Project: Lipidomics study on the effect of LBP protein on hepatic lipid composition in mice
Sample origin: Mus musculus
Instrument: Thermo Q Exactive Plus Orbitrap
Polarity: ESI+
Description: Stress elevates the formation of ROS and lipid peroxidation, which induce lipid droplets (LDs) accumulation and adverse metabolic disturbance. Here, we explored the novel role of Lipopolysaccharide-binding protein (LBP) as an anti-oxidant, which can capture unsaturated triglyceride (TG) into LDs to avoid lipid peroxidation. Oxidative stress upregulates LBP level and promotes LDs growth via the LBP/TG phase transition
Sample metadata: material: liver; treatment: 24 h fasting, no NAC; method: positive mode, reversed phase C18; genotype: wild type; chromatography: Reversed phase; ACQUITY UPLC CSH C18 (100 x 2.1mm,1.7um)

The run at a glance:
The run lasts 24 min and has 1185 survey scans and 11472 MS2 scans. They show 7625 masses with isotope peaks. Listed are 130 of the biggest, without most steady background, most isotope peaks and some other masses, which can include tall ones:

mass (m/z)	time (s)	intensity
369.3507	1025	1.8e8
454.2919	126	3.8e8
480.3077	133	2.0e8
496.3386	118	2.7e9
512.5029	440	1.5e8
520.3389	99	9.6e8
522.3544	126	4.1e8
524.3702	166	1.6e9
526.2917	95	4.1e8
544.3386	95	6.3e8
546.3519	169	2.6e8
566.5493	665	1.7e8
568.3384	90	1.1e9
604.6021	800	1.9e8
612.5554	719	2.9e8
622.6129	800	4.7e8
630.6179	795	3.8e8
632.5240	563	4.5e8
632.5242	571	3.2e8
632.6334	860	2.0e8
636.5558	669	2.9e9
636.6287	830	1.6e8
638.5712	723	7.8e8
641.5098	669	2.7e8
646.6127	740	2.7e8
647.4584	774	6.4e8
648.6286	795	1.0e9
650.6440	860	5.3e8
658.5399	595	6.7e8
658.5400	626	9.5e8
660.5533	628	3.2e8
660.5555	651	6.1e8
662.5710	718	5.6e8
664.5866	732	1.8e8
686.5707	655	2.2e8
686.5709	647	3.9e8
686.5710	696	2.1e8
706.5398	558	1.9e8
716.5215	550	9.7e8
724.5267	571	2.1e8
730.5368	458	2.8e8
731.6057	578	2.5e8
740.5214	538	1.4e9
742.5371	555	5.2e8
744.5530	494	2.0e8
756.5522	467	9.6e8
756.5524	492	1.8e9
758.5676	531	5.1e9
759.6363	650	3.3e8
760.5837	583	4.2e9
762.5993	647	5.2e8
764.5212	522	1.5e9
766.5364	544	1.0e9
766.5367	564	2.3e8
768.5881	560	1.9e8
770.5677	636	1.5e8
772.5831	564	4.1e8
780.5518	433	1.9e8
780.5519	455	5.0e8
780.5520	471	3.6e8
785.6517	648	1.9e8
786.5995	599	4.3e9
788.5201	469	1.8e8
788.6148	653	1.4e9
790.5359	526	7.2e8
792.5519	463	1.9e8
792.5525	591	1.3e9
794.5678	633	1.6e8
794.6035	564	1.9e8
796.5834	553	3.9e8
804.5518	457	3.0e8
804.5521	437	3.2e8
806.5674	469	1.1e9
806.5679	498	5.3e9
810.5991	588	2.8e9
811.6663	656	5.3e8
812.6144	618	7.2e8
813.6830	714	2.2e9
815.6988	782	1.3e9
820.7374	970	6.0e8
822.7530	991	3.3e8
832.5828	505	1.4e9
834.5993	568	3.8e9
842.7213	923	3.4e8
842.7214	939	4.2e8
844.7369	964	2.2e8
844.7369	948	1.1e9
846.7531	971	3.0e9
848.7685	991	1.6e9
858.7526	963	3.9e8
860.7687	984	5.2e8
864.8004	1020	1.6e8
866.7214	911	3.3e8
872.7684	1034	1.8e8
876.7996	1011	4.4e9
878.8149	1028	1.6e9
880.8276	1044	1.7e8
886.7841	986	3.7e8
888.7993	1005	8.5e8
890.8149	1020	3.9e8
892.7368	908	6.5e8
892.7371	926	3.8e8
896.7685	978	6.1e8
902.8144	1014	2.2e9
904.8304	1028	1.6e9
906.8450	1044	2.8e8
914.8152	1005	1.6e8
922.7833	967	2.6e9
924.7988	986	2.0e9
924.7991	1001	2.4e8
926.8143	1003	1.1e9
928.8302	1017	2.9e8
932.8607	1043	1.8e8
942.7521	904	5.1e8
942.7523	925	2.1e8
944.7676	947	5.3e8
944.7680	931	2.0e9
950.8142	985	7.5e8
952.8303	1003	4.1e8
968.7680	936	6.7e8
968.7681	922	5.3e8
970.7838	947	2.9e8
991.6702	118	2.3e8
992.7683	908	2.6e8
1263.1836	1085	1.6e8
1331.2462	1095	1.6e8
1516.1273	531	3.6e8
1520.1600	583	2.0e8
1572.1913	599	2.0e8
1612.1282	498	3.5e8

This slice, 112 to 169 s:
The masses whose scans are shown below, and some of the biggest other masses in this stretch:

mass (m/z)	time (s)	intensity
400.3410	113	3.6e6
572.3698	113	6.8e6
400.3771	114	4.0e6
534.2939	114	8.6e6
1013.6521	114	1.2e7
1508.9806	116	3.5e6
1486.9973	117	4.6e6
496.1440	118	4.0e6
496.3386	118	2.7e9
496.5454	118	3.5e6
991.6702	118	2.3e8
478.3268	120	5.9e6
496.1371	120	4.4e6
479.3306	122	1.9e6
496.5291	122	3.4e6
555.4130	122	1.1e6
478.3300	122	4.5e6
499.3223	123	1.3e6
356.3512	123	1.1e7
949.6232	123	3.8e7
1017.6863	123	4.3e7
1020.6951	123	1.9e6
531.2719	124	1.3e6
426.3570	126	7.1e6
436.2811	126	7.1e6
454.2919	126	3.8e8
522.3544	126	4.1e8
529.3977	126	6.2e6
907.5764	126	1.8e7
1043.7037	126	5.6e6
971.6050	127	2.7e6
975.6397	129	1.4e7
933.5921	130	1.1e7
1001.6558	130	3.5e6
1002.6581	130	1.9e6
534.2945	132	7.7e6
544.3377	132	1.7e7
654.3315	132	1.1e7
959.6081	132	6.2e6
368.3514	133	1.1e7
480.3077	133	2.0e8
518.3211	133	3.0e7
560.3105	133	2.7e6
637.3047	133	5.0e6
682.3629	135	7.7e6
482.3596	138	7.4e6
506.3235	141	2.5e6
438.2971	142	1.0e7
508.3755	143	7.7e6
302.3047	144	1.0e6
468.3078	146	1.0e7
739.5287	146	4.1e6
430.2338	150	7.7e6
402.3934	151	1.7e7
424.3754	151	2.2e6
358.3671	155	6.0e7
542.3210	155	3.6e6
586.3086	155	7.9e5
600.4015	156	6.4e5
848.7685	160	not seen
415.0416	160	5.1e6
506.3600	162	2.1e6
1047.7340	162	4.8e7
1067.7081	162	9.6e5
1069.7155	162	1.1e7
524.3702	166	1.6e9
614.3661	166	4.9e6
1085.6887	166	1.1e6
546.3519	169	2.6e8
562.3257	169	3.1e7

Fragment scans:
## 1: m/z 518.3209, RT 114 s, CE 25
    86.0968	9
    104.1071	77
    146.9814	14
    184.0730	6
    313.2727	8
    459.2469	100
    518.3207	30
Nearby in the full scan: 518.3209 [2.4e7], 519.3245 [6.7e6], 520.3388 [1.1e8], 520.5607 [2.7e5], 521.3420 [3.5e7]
C24H50NO7P, seen as [M+Na]+: LPC 16:0. Belongs to lysophosphatidylcholine.
Peak formulas, by exact mass: 518.3207 C24H50NNaO7P+ precursor; 146.9814 C2H5NaO4P+; 104.1071 C5H14NO+; 86.0968 C5H12N+

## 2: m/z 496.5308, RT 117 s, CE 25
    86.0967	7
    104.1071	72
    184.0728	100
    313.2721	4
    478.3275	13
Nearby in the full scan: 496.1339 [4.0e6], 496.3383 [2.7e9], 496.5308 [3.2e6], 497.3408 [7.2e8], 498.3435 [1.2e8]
Small ions: 104.1071 C5H14NO+, 86.0967 C5H12N+. Possible markers: 104.1071 (choline). The spectrum may be mixed.

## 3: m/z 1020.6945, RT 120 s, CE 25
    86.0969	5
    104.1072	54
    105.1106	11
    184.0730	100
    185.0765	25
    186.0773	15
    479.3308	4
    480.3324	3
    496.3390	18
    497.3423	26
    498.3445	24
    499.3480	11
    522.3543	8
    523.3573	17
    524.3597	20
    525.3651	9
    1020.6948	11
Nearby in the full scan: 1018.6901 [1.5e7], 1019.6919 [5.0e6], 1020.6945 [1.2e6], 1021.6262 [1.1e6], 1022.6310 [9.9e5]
Small ions: 104.1072 C5H14NO+, 86.0969 C5H12N+. Possible markers: 104.1072 (choline).

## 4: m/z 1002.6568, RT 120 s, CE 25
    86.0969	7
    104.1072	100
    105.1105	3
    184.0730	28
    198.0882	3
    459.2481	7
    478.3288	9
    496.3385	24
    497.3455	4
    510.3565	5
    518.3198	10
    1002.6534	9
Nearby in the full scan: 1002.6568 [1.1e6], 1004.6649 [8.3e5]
Small ions: 104.1072 C5H14NO+, 86.0969 C5H12N+. Possible markers: 104.1072 (choline).

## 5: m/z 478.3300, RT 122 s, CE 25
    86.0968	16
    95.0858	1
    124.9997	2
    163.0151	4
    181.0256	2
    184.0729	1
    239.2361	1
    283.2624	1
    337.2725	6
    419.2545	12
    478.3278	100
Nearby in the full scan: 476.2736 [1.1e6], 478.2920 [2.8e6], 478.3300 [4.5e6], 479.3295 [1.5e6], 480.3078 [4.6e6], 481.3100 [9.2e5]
Composition C24H49NO6P+; not identified further. (p = 0.98). Class: Glycerophospholipids.
Peak formulas, by exact mass: 478.3278 C24H49NO6P+ precursor; 283.2624 C18H35O2+; 184.0729 C5H15NO4P+; 181.0256 C5H10O5P+; 163.0151 C5H8O4P+; 124.9997 C2H6O4P+; 95.0858 C7H11+; 86.0968 C5H12N+

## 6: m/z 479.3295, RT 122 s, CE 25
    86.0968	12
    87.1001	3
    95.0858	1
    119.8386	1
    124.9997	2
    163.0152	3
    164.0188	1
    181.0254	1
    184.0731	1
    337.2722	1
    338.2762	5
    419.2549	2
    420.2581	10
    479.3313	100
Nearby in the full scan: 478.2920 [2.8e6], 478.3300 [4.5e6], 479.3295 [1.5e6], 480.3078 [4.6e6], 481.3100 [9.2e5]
Ion formula probably C24H49NO6P+. The selected precursor is its M+1 isotope peak. (p = 0.69)

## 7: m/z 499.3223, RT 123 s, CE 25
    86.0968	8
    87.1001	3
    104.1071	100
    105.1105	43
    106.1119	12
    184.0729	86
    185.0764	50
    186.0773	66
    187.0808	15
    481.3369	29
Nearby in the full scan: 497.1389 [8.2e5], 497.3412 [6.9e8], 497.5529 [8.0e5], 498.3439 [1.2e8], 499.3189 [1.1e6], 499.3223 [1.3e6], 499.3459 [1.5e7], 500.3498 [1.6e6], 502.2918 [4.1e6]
Small ions: 104.1071 C5H14NO+, 86.0968 C5H12N+. Possible markers: 104.1071 (choline). The spectrum may be mixed.

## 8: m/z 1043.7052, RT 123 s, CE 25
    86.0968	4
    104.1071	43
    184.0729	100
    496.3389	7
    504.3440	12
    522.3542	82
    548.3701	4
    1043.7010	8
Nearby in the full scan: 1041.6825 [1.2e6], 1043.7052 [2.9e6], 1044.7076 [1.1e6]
Composition C52H105N2O14P2+; not identified further. (p = 0.99). Class: Glycerophospholipids.
Peak formulas, by exact mass: 1043.7010 C52H105N2O14P2+ precursor; 504.3440 C26H51NO6P+; 184.0729 C5H15NO4P+; 104.1071 C5H14NO+

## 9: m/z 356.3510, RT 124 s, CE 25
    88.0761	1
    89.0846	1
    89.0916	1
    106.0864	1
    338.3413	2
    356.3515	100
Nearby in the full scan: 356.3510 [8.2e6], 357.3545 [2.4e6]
Ion formula probably C22H46NO2+. (p = 0.58).
Possible structures (probability): 0.14 n-oleyldiethanolamine, CCCCCCCCC=CCCCCCCCCN(CCO)CCO as [M+H]+; 0.05 16-cyclohexylhexadecanoic acid, O=C(O)CCCCCCCCCCCCCCCC1CCCCC1 as [M+NH4]+; 0.81 none of these
Peak formulas, by exact mass: 356.3515 C22H46NO2+ precursor; 338.3413 C22H44NO+ (H2O lost); 106.0864 C4H12NO2+; 88.0761 C4H10NO+

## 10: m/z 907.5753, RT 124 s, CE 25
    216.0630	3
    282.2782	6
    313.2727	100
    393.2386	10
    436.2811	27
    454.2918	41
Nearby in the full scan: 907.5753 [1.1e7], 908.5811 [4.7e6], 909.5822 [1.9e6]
Composition C42H89N2O14P2+; not identified further.

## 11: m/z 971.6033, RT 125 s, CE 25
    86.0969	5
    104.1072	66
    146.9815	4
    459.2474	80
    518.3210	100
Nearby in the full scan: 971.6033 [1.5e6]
Small ions: 104.1072 C5H14NO+, 86.0969 C5H12N+. Possible markers: 104.1072 (choline).

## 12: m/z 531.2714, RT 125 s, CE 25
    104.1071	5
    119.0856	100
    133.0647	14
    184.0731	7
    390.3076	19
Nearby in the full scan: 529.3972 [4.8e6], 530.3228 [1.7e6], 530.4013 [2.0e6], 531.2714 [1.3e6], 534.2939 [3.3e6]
Small ions: 119.0856 C9H11+, 104.1071 C5H14NO+. Tentative formulas, best first: C25H43N2O8S+ 0.10.

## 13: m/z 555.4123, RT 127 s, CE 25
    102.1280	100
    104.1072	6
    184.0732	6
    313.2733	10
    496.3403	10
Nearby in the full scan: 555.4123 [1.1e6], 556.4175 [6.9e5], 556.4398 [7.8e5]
Precursor loses C3H9N to 496.3403. Small ions: 104.1072 C5H14NO+, 102.1280 C6H16N+. Tentative formulas, best first: C27H60N2O7P+ 0.38.

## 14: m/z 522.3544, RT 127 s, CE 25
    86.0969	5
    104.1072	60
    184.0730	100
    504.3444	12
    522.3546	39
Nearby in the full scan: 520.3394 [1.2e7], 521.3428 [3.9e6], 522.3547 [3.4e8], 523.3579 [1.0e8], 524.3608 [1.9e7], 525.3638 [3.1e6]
Level 3: LPC 18:1 | C26H52NO7P | [M+H]+. Double-bond position and branching are not determined.
Peak formulas, by exact mass: 522.3546 C26H53NO7P+ precursor; 504.3444 C26H51NO6P+ (H2O lost); 184.0730 C5H15NO4P+; 104.1072 C5H14NO+; 86.0969 C5H12N+

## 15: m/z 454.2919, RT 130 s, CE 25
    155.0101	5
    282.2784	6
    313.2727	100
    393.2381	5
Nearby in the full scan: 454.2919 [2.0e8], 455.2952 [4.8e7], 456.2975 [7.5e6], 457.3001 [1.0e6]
Lipid: LPE 16:0 (C21H44NO7P, [M+H]+).
Peak formulas, by exact mass: 282.2784 C18H36NO+; 155.0101 C3H8O5P+

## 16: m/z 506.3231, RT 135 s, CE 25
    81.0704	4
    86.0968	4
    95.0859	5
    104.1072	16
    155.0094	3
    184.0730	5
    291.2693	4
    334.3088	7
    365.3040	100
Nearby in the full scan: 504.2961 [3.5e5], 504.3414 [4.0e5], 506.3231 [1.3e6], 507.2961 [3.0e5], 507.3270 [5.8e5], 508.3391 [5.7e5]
Precursor ion composition C25H49NO7P+; no structure assigned.
Peak formulas, by exact mass: 184.0730 C5H15NO4P+; 104.1072 C5H14NO+; 95.0859 C7H11+; 86.0968 C5H12N+

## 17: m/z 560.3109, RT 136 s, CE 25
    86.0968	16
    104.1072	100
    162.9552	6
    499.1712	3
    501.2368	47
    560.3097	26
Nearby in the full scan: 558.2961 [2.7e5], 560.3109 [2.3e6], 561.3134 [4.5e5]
Probably LPC 18:1, C26H52NO7P, as [M+K]+. (p = 0.89).
Peak formulas, by exact mass: 560.3097 C26H52KNO7P+ precursor; 501.2368 C23H43KO7P+ (C3H9N lost); 162.9552 C2H5KO4P+; 104.1072 C5H14NO+; 86.0968 C5H12N+

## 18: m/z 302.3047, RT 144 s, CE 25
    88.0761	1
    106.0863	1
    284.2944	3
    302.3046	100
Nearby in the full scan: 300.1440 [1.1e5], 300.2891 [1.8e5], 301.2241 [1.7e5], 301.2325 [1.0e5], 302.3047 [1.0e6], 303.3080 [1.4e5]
Composition C18H40NO2+; not identified further. (p = 1.00).
Peak formulas, by exact mass: 302.3046 C18H40NO2+ precursor; 284.2944 C18H38NO+ (H2O lost)

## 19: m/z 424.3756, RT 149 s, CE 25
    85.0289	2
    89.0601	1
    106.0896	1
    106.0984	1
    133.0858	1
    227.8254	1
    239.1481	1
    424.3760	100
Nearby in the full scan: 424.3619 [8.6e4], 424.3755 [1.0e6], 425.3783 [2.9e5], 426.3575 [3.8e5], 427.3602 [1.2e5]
Composition C24H51NNaO3+; not identified further. Another ion of the same compound would help confirm this. (p = 0.96).
Peak formulas, by exact mass: 424.3760 C24H51NNaO3+ precursor; 85.0289 C4H5O2+

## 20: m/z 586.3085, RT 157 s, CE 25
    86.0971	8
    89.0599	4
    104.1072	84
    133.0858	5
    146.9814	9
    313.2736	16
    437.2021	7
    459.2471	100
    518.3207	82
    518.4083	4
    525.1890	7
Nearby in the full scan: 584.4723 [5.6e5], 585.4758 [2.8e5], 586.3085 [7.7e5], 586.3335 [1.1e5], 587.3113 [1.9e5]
Small ions: 104.1072 C5H14NO+, 86.0971 C5H12N+. Possible markers: 104.1072 (choline).

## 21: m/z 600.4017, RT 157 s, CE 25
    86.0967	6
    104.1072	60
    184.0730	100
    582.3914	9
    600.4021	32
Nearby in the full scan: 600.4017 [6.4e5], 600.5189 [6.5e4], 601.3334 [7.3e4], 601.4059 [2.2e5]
[M+H]+ of LPC 24:4, C32H58NO7P (rule-based lipid annotation). Double-bond position and branching are not determined.
Peak formulas, by exact mass: 600.4021 C32H59NO7P+ precursor; 582.3914 C32H57NO6P+ (H2O lost); 184.0730 C5H15NO4P+; 104.1072 C5H14NO+; 86.0967 C5H12N+

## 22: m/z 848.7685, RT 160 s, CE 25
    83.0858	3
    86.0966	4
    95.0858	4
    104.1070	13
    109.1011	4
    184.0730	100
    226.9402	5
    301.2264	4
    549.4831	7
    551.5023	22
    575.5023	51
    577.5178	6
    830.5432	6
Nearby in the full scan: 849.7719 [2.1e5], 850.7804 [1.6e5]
Level 4: C53H102NO6+.
Peak formulas, by exact mass: 577.5178 C37H69O4+; 575.5023 C37H67O4+; 551.5023 C35H67O4+; 104.1070 C5H14NO+; 95.0858 C7H11+; 86.0966 C5H12N+

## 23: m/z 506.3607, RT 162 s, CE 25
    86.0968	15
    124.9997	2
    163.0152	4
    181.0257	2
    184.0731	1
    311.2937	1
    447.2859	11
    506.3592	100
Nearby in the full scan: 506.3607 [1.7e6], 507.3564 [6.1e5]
Composition C26H53NO6P+; not identified further. (p = 1.00). Class: Glycerophospholipids.
Peak formulas, by exact mass: 506.3592 C26H53NO6P+ precursor; 447.2859 C23H44O6P+ (C3H9N lost); 311.2937 C20H39O2+; 184.0731 C5H15NO4P+; 181.0257 C5H10O5P+; 163.0152 C5H8O4P+; 124.9997 C2H6O4P+; 86.0968 C5H12N+

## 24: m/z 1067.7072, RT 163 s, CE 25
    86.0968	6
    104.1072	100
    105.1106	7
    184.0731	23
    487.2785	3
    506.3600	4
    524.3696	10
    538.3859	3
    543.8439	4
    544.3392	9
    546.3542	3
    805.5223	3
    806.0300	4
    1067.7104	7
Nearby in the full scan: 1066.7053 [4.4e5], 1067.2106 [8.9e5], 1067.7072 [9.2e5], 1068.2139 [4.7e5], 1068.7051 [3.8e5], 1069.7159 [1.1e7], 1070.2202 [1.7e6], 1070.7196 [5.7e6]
Small ions: 104.1072 C5H14NO+, 86.0968 C5H12N+. Possible markers: 104.1072 (choline).

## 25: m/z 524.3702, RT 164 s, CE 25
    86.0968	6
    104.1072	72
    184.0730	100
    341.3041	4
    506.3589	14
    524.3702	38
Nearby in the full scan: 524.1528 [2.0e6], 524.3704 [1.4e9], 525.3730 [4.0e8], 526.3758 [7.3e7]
Fragments are those of a lysophosphatidylcholine. Mass fits LPC 18:0, C26H54NO7P, as [M+H]+.
Peak formulas, by exact mass: 524.3702 C26H55NO7P+ precursor; 184.0730 C5H15NO4P+; 104.1072 C5H14NO+; 86.0968 C5H12N+

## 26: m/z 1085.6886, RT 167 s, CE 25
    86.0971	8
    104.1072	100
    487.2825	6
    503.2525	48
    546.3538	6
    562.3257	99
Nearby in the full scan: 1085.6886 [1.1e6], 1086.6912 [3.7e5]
Appears at about the same time as scan 25, and together they fit one molecule, C26H54NO7P, as [M+H]+ there and [2M+K]+ here. That would make the ion C52H108KN2O14P2+.
Peak formulas, by exact mass: 104.1072 C5H14NO+; 86.0971 C5H12N+

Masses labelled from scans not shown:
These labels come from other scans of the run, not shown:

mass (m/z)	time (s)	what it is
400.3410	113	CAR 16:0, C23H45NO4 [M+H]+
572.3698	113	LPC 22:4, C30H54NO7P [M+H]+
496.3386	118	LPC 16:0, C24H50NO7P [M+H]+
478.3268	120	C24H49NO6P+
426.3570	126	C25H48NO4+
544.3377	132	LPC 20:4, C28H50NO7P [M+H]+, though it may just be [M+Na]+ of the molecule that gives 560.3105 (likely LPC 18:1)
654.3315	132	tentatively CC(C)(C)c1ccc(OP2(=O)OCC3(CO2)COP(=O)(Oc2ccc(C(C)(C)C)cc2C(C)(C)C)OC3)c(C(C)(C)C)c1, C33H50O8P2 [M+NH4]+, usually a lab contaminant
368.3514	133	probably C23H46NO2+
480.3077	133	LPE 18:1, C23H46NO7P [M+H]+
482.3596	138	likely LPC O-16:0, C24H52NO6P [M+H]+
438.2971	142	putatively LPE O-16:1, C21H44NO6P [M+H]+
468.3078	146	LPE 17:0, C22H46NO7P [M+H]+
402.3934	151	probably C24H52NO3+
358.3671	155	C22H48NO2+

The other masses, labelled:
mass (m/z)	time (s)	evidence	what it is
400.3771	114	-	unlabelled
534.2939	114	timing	probably [M+K]+ of the molecule that gives 496.3386 (LPC 16:0)
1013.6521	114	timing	probably [2M+Na]+ of the molecule that gives 496.3386 (LPC 16:0)
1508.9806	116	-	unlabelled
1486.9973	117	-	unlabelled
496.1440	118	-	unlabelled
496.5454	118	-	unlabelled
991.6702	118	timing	probably [2M+H]+ of the molecule that gives 496.3386 (LPC 16:0)
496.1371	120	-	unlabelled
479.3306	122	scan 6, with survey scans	probably an isotope peak of 478.3268
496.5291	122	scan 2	unlabelled
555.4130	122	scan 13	unlabelled
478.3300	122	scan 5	C24H49NO6P+
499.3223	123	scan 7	unlabelled
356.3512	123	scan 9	tentatively C22H46NO2+
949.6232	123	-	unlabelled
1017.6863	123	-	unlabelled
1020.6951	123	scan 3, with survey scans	probably an isotope peak of 1017.6863
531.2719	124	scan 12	unlabelled
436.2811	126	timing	probably [M+H-H2O]+ of the molecule that gives 454.2919 (LPE 16:0)
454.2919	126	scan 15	LPE 16:0, C21H44NO7P [M+H]+
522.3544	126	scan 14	LPC 18:1, C26H52NO7P [M+H]+
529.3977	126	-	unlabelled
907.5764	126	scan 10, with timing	probably [2M+H]+ of the molecule that gives 454.2919 (LPE 16:0)
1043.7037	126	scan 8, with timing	probably [2M+H]+ of the molecule that gives 522.3544 (LPC 18:1)
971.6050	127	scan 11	unlabelled
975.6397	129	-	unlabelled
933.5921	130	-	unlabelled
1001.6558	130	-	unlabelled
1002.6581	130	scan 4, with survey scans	probably an isotope peak of 1001.6558
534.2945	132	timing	probably [M+K]+ of the molecule that gives 518.3211 (putatively LPC 16:0)
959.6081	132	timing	probably [2M+H]+ of the molecule that gives 480.3077 (LPE 18:1)
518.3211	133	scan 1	putatively LPC 16:0, C24H50NO7P [M+Na]+
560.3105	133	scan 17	likely LPC 18:1, C26H52NO7P [M+K]+
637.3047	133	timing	probably [M+H]+ of the molecule that gives 654.3315 (C33H50O8P2), usually a lab contaminant
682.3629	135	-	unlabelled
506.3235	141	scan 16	C25H49NO7P+
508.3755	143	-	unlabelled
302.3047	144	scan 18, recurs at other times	C18H40NO2+ (perhaps background, or a peak's tail)
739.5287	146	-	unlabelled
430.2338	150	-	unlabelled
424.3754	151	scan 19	probably C24H51NNaO3+
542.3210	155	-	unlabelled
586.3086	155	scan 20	unlabelled
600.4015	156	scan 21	LPC 24:4, C32H58NO7P [M+H]+
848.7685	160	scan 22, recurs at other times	C53H102NO6+ (not in the survey scan, so doubtful) (perhaps background, or a peak's tail)
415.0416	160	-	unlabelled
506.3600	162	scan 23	C26H53NO6P+
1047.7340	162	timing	probably [2M+H]+ of the molecule that gives 524.3702 (LPC 18:0)
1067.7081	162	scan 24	unlabelled
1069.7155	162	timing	probably [2M+Na]+ of the molecule that gives 524.3702 (LPC 18:0)
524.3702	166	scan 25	LPC 18:0, C26H54NO7P [M+H]+
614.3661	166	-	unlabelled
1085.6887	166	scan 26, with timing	probably [2M+K]+ of the molecule that gives 524.3702 (LPC 18:0)
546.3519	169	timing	probably [M+Na]+ of the molecule that gives 524.3702 (LPC 18:0)
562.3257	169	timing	probably [M+K]+ of the molecule that gives 524.3702 (LPC 18:0)

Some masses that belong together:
- At 118 s, 4 masses probably come from one molecule, LPC 16:0 (C24H50NO7P): 496.3386 [M+H]+, 534.2939 [M+K]+, 991.6702 [2M+H]+ and 1013.6521 [2M+Na]+.
- At 126 s, 2 masses probably come from one molecule, LPC 18:1 (C26H52NO7P): 522.3544 [M+H]+ and 1043.7037 [2M+H]+.
- At 126 s, 3 masses probably come from one molecule, LPE 16:0 (C21H44NO7P): 454.2919 [M+H]+, 436.2811 [M+H-H2O]+ and 907.5764 [2M+H]+.
- At 132 s, 2 masses probably come from one molecule, tentatively CC(C)(C)c1ccc(OP2(=O)OCC3(CO2)COP(=O)(Oc2ccc(C(C)(C)C)cc2C(C)(C)C)OC3)c(C(C)(C)C)c1 (C33H50O8P2), usually a lab contaminant: 654.3315 [M+NH4]+ and 637.3047 [M+H]+.
- At 133 s, 2 masses probably come from one molecule, putatively LPC 16:0 (C24H50NO7P): 518.3211 [M+Na]+ and 534.2945 [M+K]+.
- At 133 s, 2 masses probably come from one molecule, LPE 18:1 (C23H46NO7P): 480.3077 [M+H]+ and 959.6081 [2M+H]+.
- At 166 s, 6 masses probably come from one molecule, LPC 18:0 (C26H54NO7P): 524.3702 [M+H]+, 546.3519 [M+Na]+, 562.3257 [M+K]+, 1047.7340 [2M+H]+, 1069.7155 [2M+Na]+ and 1085.6887 [2M+K]+.